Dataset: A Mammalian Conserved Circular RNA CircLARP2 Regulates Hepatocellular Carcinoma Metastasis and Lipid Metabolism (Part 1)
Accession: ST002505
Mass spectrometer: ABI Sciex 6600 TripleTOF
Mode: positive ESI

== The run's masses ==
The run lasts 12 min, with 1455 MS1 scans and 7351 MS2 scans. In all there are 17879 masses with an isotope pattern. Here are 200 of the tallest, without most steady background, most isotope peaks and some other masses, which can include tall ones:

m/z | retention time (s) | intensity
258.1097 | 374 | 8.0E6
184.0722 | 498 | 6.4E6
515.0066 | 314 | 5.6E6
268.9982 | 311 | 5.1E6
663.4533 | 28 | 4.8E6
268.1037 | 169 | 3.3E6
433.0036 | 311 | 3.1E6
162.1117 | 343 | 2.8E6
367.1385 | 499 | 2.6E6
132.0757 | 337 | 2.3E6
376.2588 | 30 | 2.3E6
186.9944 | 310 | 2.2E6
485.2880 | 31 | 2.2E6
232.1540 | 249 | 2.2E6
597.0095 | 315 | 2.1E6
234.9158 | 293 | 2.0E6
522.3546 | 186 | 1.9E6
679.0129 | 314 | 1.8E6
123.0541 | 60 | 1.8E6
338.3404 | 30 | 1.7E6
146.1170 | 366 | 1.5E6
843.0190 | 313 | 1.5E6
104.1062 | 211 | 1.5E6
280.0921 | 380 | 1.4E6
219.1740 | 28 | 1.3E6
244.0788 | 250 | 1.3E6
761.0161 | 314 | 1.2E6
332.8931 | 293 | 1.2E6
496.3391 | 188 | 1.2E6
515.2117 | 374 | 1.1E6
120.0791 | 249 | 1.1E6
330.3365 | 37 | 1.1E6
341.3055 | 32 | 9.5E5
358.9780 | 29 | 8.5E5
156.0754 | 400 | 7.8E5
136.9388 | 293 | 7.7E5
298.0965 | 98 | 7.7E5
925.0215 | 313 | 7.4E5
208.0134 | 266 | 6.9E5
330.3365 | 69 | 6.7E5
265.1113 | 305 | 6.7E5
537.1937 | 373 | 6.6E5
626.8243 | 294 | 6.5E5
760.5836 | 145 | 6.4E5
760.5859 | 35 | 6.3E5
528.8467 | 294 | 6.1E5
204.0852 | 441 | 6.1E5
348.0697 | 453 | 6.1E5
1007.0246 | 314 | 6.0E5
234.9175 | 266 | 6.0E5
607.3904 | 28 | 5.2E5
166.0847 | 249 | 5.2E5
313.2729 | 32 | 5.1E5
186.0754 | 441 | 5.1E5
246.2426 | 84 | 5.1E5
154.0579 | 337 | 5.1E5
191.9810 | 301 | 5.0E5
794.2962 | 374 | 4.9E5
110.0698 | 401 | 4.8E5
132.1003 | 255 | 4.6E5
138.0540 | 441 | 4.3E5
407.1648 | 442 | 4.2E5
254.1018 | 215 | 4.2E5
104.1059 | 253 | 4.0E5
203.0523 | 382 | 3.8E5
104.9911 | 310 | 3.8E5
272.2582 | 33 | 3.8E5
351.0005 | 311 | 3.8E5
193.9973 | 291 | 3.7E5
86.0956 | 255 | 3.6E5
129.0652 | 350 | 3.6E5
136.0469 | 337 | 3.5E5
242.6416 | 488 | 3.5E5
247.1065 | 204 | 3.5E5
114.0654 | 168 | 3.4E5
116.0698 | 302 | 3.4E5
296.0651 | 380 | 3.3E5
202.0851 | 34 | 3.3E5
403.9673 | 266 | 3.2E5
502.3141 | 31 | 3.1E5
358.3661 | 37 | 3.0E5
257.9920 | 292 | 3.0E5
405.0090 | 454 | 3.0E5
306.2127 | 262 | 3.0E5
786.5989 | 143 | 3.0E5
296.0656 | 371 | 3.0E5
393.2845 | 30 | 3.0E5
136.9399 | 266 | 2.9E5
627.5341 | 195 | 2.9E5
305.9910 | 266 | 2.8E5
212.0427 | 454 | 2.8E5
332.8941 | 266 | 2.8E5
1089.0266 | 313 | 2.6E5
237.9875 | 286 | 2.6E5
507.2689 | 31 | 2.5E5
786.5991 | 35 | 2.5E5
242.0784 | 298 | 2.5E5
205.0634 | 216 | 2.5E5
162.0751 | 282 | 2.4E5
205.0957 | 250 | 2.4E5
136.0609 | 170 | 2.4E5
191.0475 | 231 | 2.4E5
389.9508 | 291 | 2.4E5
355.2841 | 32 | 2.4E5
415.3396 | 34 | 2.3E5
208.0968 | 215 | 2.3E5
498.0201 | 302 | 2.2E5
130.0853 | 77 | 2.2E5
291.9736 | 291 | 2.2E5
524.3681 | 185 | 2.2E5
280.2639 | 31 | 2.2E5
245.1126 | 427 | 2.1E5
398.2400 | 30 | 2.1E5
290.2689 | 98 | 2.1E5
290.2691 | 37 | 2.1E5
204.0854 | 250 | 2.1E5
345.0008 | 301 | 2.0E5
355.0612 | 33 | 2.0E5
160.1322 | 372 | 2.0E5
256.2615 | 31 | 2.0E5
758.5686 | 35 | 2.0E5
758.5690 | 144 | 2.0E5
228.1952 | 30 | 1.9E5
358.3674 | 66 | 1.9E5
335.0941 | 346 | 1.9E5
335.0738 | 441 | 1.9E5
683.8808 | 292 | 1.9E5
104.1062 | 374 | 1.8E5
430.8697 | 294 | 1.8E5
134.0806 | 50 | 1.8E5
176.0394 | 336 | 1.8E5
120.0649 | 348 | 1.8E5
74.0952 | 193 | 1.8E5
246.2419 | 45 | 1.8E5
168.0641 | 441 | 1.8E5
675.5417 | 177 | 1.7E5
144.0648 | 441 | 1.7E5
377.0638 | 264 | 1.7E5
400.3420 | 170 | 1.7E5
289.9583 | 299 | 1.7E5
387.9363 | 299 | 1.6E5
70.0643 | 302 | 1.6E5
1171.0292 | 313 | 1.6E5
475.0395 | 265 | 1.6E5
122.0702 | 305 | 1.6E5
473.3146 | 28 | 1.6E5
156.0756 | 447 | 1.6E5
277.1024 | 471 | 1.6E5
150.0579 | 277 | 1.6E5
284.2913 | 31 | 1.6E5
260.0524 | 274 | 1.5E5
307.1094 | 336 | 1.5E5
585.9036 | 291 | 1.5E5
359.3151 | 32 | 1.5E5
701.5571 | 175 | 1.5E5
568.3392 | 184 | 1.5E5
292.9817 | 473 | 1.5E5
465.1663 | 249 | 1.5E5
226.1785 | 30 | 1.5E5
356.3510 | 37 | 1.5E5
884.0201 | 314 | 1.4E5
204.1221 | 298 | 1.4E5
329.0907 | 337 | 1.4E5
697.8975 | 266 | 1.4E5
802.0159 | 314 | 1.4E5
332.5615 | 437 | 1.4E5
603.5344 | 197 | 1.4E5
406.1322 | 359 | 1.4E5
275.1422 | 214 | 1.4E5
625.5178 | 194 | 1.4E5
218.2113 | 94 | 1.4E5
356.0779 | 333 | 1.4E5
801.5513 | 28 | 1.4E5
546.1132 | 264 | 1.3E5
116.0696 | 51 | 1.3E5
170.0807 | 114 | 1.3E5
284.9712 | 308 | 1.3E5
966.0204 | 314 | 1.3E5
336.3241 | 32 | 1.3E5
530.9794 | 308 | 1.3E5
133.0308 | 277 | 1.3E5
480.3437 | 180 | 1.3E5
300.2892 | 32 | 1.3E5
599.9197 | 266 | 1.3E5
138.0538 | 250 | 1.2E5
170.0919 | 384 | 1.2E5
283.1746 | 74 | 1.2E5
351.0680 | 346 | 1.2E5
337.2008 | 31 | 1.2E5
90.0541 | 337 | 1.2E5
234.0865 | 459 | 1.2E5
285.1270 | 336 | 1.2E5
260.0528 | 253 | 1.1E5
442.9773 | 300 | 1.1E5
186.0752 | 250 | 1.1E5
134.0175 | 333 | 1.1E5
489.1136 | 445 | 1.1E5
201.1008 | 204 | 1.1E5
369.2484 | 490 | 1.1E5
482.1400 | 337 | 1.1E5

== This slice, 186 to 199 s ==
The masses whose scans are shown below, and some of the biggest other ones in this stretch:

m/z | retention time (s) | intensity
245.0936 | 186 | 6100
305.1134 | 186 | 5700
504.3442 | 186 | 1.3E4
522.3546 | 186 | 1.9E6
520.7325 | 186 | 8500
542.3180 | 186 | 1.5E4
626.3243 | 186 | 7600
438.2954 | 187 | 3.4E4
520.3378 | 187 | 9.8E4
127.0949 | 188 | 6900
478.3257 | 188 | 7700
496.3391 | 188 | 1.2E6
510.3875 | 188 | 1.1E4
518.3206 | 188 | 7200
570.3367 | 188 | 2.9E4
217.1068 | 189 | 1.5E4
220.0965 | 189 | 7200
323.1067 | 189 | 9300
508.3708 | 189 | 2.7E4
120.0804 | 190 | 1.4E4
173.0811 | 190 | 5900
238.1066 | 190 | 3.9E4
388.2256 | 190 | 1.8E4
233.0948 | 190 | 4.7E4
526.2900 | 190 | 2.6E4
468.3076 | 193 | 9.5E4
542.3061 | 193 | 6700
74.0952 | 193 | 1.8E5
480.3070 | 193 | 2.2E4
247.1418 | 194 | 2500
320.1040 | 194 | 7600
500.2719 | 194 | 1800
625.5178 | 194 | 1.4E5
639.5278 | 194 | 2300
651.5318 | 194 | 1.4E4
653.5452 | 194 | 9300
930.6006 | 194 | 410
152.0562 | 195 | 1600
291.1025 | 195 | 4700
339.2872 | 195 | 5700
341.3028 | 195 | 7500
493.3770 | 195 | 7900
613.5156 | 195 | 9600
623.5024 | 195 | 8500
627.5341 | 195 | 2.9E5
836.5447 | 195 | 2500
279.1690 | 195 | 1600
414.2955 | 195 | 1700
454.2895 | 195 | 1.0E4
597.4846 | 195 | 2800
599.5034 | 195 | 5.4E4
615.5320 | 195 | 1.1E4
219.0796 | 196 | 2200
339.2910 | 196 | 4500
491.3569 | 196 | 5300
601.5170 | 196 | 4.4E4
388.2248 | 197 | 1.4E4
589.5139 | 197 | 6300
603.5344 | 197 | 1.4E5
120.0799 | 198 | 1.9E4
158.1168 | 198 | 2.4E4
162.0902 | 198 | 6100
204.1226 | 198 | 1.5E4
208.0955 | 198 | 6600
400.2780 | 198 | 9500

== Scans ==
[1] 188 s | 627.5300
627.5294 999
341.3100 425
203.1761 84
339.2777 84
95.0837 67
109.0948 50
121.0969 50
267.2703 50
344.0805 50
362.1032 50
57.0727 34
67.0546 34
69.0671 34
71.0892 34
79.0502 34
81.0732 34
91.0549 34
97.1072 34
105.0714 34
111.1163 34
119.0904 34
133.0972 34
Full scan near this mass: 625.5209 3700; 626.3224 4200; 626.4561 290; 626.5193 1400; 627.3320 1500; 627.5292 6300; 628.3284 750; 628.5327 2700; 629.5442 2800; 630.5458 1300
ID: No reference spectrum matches. No formula scored well. By mass alone: 111.1163 C8H15+, 91.0549 C7H7+, 67.0546 C5H7+.

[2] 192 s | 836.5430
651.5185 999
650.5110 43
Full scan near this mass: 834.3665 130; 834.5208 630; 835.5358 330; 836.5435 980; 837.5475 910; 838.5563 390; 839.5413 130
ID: Tentative composition C46H79NO10P+. A better scan would help confirm this.
Peaks:
651.5185 = C39H71O7+ (C7H8NO3P lost)

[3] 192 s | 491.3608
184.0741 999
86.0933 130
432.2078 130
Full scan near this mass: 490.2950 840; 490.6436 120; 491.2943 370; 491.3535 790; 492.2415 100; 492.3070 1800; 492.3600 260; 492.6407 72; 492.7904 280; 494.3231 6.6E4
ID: Tentative composition C25H52N2O5P+. This ion alone may not settle the call.

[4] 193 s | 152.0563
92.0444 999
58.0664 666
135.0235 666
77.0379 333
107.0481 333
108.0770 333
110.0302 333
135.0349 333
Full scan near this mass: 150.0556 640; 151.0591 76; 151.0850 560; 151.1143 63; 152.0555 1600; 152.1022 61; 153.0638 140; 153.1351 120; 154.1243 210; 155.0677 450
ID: Composition C5H6N5O+; not identified further. A better scan would help confirm this. Some main peaks are unassigned, so the spectrum may be mixed.

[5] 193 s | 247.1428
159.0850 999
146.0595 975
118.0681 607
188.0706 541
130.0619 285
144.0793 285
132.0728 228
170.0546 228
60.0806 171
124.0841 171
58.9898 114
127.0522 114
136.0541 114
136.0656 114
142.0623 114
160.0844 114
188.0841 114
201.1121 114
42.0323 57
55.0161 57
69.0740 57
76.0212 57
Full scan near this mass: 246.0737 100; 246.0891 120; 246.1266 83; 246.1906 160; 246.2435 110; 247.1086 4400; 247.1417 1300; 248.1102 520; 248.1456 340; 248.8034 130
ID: Tentative composition C14H19N2O2+. Some main peaks are unassigned, so the spectrum may be mixed. The spectrum may be mixed.

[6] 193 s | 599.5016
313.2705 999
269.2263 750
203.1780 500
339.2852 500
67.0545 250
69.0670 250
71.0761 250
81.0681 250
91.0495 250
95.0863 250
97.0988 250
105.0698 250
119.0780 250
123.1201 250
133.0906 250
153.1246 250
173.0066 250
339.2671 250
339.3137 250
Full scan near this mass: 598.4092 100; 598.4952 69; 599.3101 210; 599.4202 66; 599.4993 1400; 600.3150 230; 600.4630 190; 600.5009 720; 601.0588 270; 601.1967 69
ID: Tentative composition C39H67O4+.
Peaks:
67.0545 = C5H7+
95.0863 = C7H11+
105.0698 = C8H9+
203.1780 = C15H23+
269.2263 = C20H29+
313.2705 = C19H37O3+
339.2671 = C24H35O+

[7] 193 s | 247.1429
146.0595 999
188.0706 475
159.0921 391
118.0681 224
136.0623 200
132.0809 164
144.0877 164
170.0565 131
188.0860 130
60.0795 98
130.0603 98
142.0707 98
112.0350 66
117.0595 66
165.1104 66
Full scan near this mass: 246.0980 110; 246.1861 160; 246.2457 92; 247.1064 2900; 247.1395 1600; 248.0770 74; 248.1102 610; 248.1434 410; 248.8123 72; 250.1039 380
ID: Composition C14H19N2O2+; not identified further. Possibly formed in the source.
Peaks:
60.0795 = C3H10N+ (C11H9NO2 lost)
132.0809 = C9H10N+ (C5H9NO2 lost)
146.0595 = C9H8NO+ (C5H11NO lost)
159.0921 = C10H11N2+ (C4H8O2 lost)
188.0706 = C11H10NO2+ (C3H9N lost)

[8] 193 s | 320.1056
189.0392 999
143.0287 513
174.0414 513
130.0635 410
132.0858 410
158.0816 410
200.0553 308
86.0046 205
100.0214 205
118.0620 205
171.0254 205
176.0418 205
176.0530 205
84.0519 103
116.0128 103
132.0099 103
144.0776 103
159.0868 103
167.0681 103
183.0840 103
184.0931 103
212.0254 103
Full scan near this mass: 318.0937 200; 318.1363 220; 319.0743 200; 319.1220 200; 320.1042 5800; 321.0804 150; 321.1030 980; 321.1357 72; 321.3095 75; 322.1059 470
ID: Likely formula C15H17N3O3S ([M+H]+, ion C15H18N3O3S+). A better scan would help confirm this.
Possible structures for C15H17N3O3S [M+H]+ (probability):
O=C(O)CNC(=O)C1CSC(Cc2c[nH]c3ccccc23)N1 (in silico), p=0.18
none of these, p=0.82
Peaks:
86.0046 = C3H4NS+
100.0214 = C4H6NS+
130.0635 = C9H8N+ (C6H10N2O3S lost)
132.0099 = C4H6NO2S+ (C11H12N2O lost)
158.0816 = C7H12NO3+ (C8H6N2S lost)
171.0254 = C11H7S+ (C4H11N3O3 lost)
176.0530 = C10H10NS+ (C5H8N2O3 lost)
183.0840 = C10H15OS+ (C5H3N3O2 lost)

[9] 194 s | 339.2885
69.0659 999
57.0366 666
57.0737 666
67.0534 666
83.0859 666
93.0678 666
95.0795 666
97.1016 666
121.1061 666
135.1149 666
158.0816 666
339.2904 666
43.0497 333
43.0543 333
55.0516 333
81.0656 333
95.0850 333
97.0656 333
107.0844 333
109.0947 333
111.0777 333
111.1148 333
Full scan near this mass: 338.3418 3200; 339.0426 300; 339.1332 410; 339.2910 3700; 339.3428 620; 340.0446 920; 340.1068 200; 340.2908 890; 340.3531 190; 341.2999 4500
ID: Composition C21H39O3+; not identified further. Some main peaks are unassigned, so the spectrum may be mixed.

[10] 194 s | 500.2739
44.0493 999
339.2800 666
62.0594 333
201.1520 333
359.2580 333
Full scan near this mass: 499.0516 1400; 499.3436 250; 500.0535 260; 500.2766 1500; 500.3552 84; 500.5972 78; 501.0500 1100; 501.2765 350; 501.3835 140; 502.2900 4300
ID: A weak lead: LPE 18:2, C23H44NO7P, [M+Na]+. This ion alone may not settle the call.
Peaks:
44.0493 = C2H6N+
62.0594 = C2H8NO+

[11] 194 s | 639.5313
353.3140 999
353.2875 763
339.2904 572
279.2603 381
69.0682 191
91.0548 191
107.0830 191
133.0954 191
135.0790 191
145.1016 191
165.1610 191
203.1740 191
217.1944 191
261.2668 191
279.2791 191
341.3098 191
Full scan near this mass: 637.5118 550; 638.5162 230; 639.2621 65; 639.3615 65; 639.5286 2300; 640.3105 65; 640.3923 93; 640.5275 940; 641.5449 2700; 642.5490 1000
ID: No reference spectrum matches. No formula scored well. By mass alone: 145.1016 C11H13+, 133.0954 C5H13N2O2+, 91.0548 C7H7+. Often a marker: 91.0548 (benzyl or tropylium); isomers are possible.

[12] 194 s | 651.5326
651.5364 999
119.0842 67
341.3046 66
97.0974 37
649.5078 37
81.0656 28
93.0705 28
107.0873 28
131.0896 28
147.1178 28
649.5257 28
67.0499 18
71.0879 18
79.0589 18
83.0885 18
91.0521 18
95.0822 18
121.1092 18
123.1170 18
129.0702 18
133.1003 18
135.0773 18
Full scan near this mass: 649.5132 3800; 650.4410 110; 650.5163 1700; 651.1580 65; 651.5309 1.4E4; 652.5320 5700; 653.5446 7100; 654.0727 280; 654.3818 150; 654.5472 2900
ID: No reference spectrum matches. No formula scored well. By mass alone: 129.0702 C10H9+, 123.1170 C9H15+, 93.0705 C7H9+.

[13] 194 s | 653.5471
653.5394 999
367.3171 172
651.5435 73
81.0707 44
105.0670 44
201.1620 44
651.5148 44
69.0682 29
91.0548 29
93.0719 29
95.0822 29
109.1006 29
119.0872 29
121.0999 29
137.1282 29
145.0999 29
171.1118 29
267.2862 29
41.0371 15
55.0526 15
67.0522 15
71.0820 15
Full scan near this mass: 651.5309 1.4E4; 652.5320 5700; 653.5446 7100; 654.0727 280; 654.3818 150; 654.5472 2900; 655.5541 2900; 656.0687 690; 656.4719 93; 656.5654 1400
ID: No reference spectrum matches. No formula scored well. By mass alone: 91.0548 C7H7+, 81.0707 C6H9+, 55.0526 C4H7+, 41.0371 C3H5+. Often a marker: 91.0548 (benzyl or tropylium); isomers are possible.

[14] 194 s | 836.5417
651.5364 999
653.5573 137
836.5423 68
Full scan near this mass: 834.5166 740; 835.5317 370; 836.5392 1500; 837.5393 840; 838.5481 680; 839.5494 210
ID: phosphatidylserine; PS 40:6; C46H78NO10P; [M+H]+.

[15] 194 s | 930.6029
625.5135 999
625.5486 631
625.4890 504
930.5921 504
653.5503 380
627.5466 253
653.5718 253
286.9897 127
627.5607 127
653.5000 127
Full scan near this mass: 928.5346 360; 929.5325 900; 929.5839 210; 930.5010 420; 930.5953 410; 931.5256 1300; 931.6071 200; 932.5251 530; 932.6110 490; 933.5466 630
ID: A weak lead: PI 40:5, C49H85O13P, [M+NH4]+. The spectrum may be mixed.
Peaks:
627.5466 = C38H76O4P+
653.5000 = C38H69O8+

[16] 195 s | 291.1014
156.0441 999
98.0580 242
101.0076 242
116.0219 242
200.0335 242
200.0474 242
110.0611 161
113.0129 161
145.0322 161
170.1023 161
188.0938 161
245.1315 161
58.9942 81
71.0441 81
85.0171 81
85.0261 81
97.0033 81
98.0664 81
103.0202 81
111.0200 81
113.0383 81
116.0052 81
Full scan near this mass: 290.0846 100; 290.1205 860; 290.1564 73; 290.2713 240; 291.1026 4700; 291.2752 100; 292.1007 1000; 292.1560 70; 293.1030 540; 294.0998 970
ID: Tentative composition C19H15O3+. Possibly formed in the source. Some main peaks are unassigned, so the spectrum may be mixed.

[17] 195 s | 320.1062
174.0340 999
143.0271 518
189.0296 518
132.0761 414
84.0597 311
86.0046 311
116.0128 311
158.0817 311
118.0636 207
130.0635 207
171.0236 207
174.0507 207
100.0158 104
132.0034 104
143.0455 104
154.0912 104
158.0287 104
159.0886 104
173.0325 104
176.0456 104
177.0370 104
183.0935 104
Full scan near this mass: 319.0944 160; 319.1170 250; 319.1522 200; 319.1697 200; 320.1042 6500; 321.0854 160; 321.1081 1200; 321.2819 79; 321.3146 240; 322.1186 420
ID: Likely formula C15H17N3O3S ([M+H]+, ion C15H18N3O3S+).
Possible structures for C15H17N3O3S [M+H]+ (probability):
O=C(O)CNC(=O)C1CSC(Cc2c[nH]c3ccccc23)N1 (in silico), p=0.22
none of these, p=0.78
Peaks:
86.0046 = C3H4NS+
118.0636 = C8H8N+
130.0635 = C9H8N+ (C6H10N2O3S lost)
132.0761 = C4H10N3O2+ (C11H8OS lost)
143.0271 = C5H7N2OS+ (C10H11NO2 lost)
143.0455 = C5H7N2O3+ (C10H11NS lost)
158.0817 = C7H12NO3+ (C8H6N2S lost)
173.0325 = C9H5N2O2+ (C6H13NOS lost)
176.0456 = C8H6N3O2+ (C7H12OS lost)
177.0370 = C10H9OS+ (C5H9N3O2 lost)
183.0935 = C9H15N2S+ (C6H3NO3 lost)
189.0296 = C9H5N2O3+ (C6H13NS lost)

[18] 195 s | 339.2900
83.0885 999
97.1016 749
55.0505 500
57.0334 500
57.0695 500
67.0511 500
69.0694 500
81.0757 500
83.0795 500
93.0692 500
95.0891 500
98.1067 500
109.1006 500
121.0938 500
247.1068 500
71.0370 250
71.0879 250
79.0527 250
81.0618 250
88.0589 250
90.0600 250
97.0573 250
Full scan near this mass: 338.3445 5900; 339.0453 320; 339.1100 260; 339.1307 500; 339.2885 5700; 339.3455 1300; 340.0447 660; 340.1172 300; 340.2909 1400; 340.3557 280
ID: Tentative composition C21H39O3+. Some main peaks are unassigned, so the spectrum may be mixed.

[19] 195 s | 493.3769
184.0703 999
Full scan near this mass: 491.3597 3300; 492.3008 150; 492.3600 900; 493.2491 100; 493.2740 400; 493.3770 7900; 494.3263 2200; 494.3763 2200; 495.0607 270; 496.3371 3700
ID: Tentative composition C25H54N2O5P+. Some main peaks are unassigned, so the spectrum may be mixed.

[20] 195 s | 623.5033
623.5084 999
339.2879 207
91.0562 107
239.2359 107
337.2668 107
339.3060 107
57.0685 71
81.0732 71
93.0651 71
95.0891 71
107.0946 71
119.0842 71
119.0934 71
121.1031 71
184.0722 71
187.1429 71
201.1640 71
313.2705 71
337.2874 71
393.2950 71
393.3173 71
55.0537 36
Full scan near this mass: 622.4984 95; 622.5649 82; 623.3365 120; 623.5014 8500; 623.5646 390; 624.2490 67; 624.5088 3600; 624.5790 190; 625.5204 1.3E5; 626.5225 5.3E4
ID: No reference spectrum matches. No formula scored well. By mass alone: 57.0685 C4H9+, 55.0537 C4H7+.

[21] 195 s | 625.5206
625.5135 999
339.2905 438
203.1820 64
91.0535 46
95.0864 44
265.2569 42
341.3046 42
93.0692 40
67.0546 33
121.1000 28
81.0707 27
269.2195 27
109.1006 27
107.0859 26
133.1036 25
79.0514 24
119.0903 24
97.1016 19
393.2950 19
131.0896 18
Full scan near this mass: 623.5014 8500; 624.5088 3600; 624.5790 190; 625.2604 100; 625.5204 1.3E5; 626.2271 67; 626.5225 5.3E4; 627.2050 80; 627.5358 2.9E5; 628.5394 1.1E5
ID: Tentative composition C39H70NaO4+. This ion alone may not settle the call.
Peaks:
67.0546 = C5H7+
81.0707 = C6H9+
91.0535 = C7H7+
93.0692 = C7H9+
95.0864 = C7H11+
97.1016 = C7H13+
107.0859 = C8H11+
109.1006 = C8H13+
339.2905 = C21H39O3+
341.3046 = C21H41O3+
393.2950 = C22H42NaO4+

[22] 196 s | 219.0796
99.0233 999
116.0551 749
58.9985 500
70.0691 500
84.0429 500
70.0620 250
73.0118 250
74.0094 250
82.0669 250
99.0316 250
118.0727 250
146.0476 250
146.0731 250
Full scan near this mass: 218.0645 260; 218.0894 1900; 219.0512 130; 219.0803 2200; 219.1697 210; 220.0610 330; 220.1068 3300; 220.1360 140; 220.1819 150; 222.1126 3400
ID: Composition C8H15N2O3S+; not identified further. A better scan would help confirm this.

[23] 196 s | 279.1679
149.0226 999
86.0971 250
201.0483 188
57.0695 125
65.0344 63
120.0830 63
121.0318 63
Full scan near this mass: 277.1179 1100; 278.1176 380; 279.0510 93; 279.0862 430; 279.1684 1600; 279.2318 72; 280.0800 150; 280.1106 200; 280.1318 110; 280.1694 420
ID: Likely formula C15H22N2O3 ([M+H]+, ion C15H23N2O3+).
Possible structures for C15H22N2O3 [M+H]+ (probability):
H-Leu-Phe-OH, CC(C)CC(N)C(=O)NC(Cc1ccccc1)C(=O)O, p=0.05
H-Phe-Leu-OH, CC(C)CC(NC(=O)C(N)Cc1ccccc1)C(=O)O, p=0.05
none of these, p=0.90
Peaks:
57.0695 = C4H9+
86.0971 = C5H12N+ (C10H11NO3 lost)
149.0226 = C8H5O3+ (C7H18N2 lost)

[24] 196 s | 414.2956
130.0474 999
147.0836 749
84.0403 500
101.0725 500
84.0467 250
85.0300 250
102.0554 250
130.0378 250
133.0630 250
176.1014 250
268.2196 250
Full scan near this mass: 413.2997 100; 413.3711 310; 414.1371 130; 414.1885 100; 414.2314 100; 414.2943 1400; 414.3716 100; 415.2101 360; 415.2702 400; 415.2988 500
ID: Composition C21H40N3O5+; not identified further. A better scan would help confirm this.

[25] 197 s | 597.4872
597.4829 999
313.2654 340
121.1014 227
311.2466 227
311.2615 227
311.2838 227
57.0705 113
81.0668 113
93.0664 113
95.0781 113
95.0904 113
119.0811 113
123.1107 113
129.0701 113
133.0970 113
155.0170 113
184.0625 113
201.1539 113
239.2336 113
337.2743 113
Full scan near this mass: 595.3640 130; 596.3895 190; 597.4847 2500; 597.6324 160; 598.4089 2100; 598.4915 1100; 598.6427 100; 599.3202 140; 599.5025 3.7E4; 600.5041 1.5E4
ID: Tentative composition C37H66NaO4+. This ion alone may not settle the call.

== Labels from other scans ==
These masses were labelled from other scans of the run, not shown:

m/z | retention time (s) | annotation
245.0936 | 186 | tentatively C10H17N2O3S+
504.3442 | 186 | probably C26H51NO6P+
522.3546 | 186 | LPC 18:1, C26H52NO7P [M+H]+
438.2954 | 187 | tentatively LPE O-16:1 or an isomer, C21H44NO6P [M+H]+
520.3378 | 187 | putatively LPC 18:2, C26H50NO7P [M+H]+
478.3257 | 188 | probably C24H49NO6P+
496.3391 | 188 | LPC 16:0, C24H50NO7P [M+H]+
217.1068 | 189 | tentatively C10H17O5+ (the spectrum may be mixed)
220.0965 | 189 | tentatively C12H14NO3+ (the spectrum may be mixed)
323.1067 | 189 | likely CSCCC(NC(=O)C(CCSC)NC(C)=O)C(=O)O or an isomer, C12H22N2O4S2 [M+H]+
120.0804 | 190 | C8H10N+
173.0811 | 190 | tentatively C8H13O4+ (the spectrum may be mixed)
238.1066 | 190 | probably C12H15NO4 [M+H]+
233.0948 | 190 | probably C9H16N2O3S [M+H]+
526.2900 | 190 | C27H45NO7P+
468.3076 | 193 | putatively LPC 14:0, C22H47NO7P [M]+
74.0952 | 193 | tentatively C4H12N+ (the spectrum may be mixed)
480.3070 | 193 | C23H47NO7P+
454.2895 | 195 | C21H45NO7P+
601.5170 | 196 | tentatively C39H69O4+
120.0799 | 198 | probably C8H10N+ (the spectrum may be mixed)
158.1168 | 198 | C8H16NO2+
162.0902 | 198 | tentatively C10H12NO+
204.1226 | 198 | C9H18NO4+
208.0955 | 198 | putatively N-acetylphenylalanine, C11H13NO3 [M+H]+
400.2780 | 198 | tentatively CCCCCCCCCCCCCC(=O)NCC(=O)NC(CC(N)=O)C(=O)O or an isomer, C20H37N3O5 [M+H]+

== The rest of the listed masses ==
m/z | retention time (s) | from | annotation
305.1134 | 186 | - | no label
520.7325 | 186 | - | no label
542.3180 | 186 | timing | probably [M+Na]+ of the molecule that gives 520.3378 (putatively LPC 18:2)
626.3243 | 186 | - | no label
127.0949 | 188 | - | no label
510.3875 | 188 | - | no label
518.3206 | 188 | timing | probably [M+Na]+ of the molecule that gives 496.3391 (LPC 16:0)
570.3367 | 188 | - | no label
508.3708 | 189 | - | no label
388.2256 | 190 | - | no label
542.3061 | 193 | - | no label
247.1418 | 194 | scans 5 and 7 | tentatively C14H19N2O2+ (the spectrum may be mixed)
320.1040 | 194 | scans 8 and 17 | probably C15H17N3O3S [M+H]+
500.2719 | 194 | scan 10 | tentatively LPE 18:2, C23H44NO7P [M+Na]+
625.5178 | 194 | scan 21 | tentatively C39H70NaO4+
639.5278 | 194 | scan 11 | no label
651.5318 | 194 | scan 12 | no label
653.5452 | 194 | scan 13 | no label
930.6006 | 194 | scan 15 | tentatively PI 40:5, C49H85O13P [M+NH4]+ (the spectrum may be mixed)
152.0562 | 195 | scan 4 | probably C5H6N5O+ (the spectrum may be mixed)
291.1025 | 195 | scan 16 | tentatively C19H15O3+ (the spectrum may be mixed)
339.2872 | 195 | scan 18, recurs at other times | tentatively C21H39O3+ (the spectrum may be mixed) (perhaps background, or a peak's tail)
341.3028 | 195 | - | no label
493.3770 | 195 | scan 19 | tentatively C25H54N2O5P+ (the spectrum may be mixed)
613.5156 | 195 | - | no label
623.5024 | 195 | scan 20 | no label
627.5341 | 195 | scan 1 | no label
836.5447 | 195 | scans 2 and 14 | PS 40:6, C46H78NO10P [M+H]+
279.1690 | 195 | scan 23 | probably C15H22N2O3 [M+H]+
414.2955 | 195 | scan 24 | probably C21H40N3O5+
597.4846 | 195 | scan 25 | tentatively C37H66NaO4+
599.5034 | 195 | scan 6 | tentatively C39H67O4+
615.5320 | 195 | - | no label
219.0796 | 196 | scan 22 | probably C8H15N2O3S+
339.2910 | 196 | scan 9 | probably C21H39O3+ (the spectrum may be mixed)
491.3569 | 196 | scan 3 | tentatively C25H52N2O5P+
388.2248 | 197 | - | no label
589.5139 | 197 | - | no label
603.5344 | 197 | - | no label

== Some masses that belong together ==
- At 187 s, 2 masses probably come from one molecule, putatively LPC 18:2 (C26H50NO7P): 520.3378 [M+H]+ and 542.3180 [M+Na]+.
- At 188 s, 2 masses probably come from one molecule, LPC 16:0 (C24H50NO7P): 496.3391 [M+H]+ and 518.3206 [M+Na]+.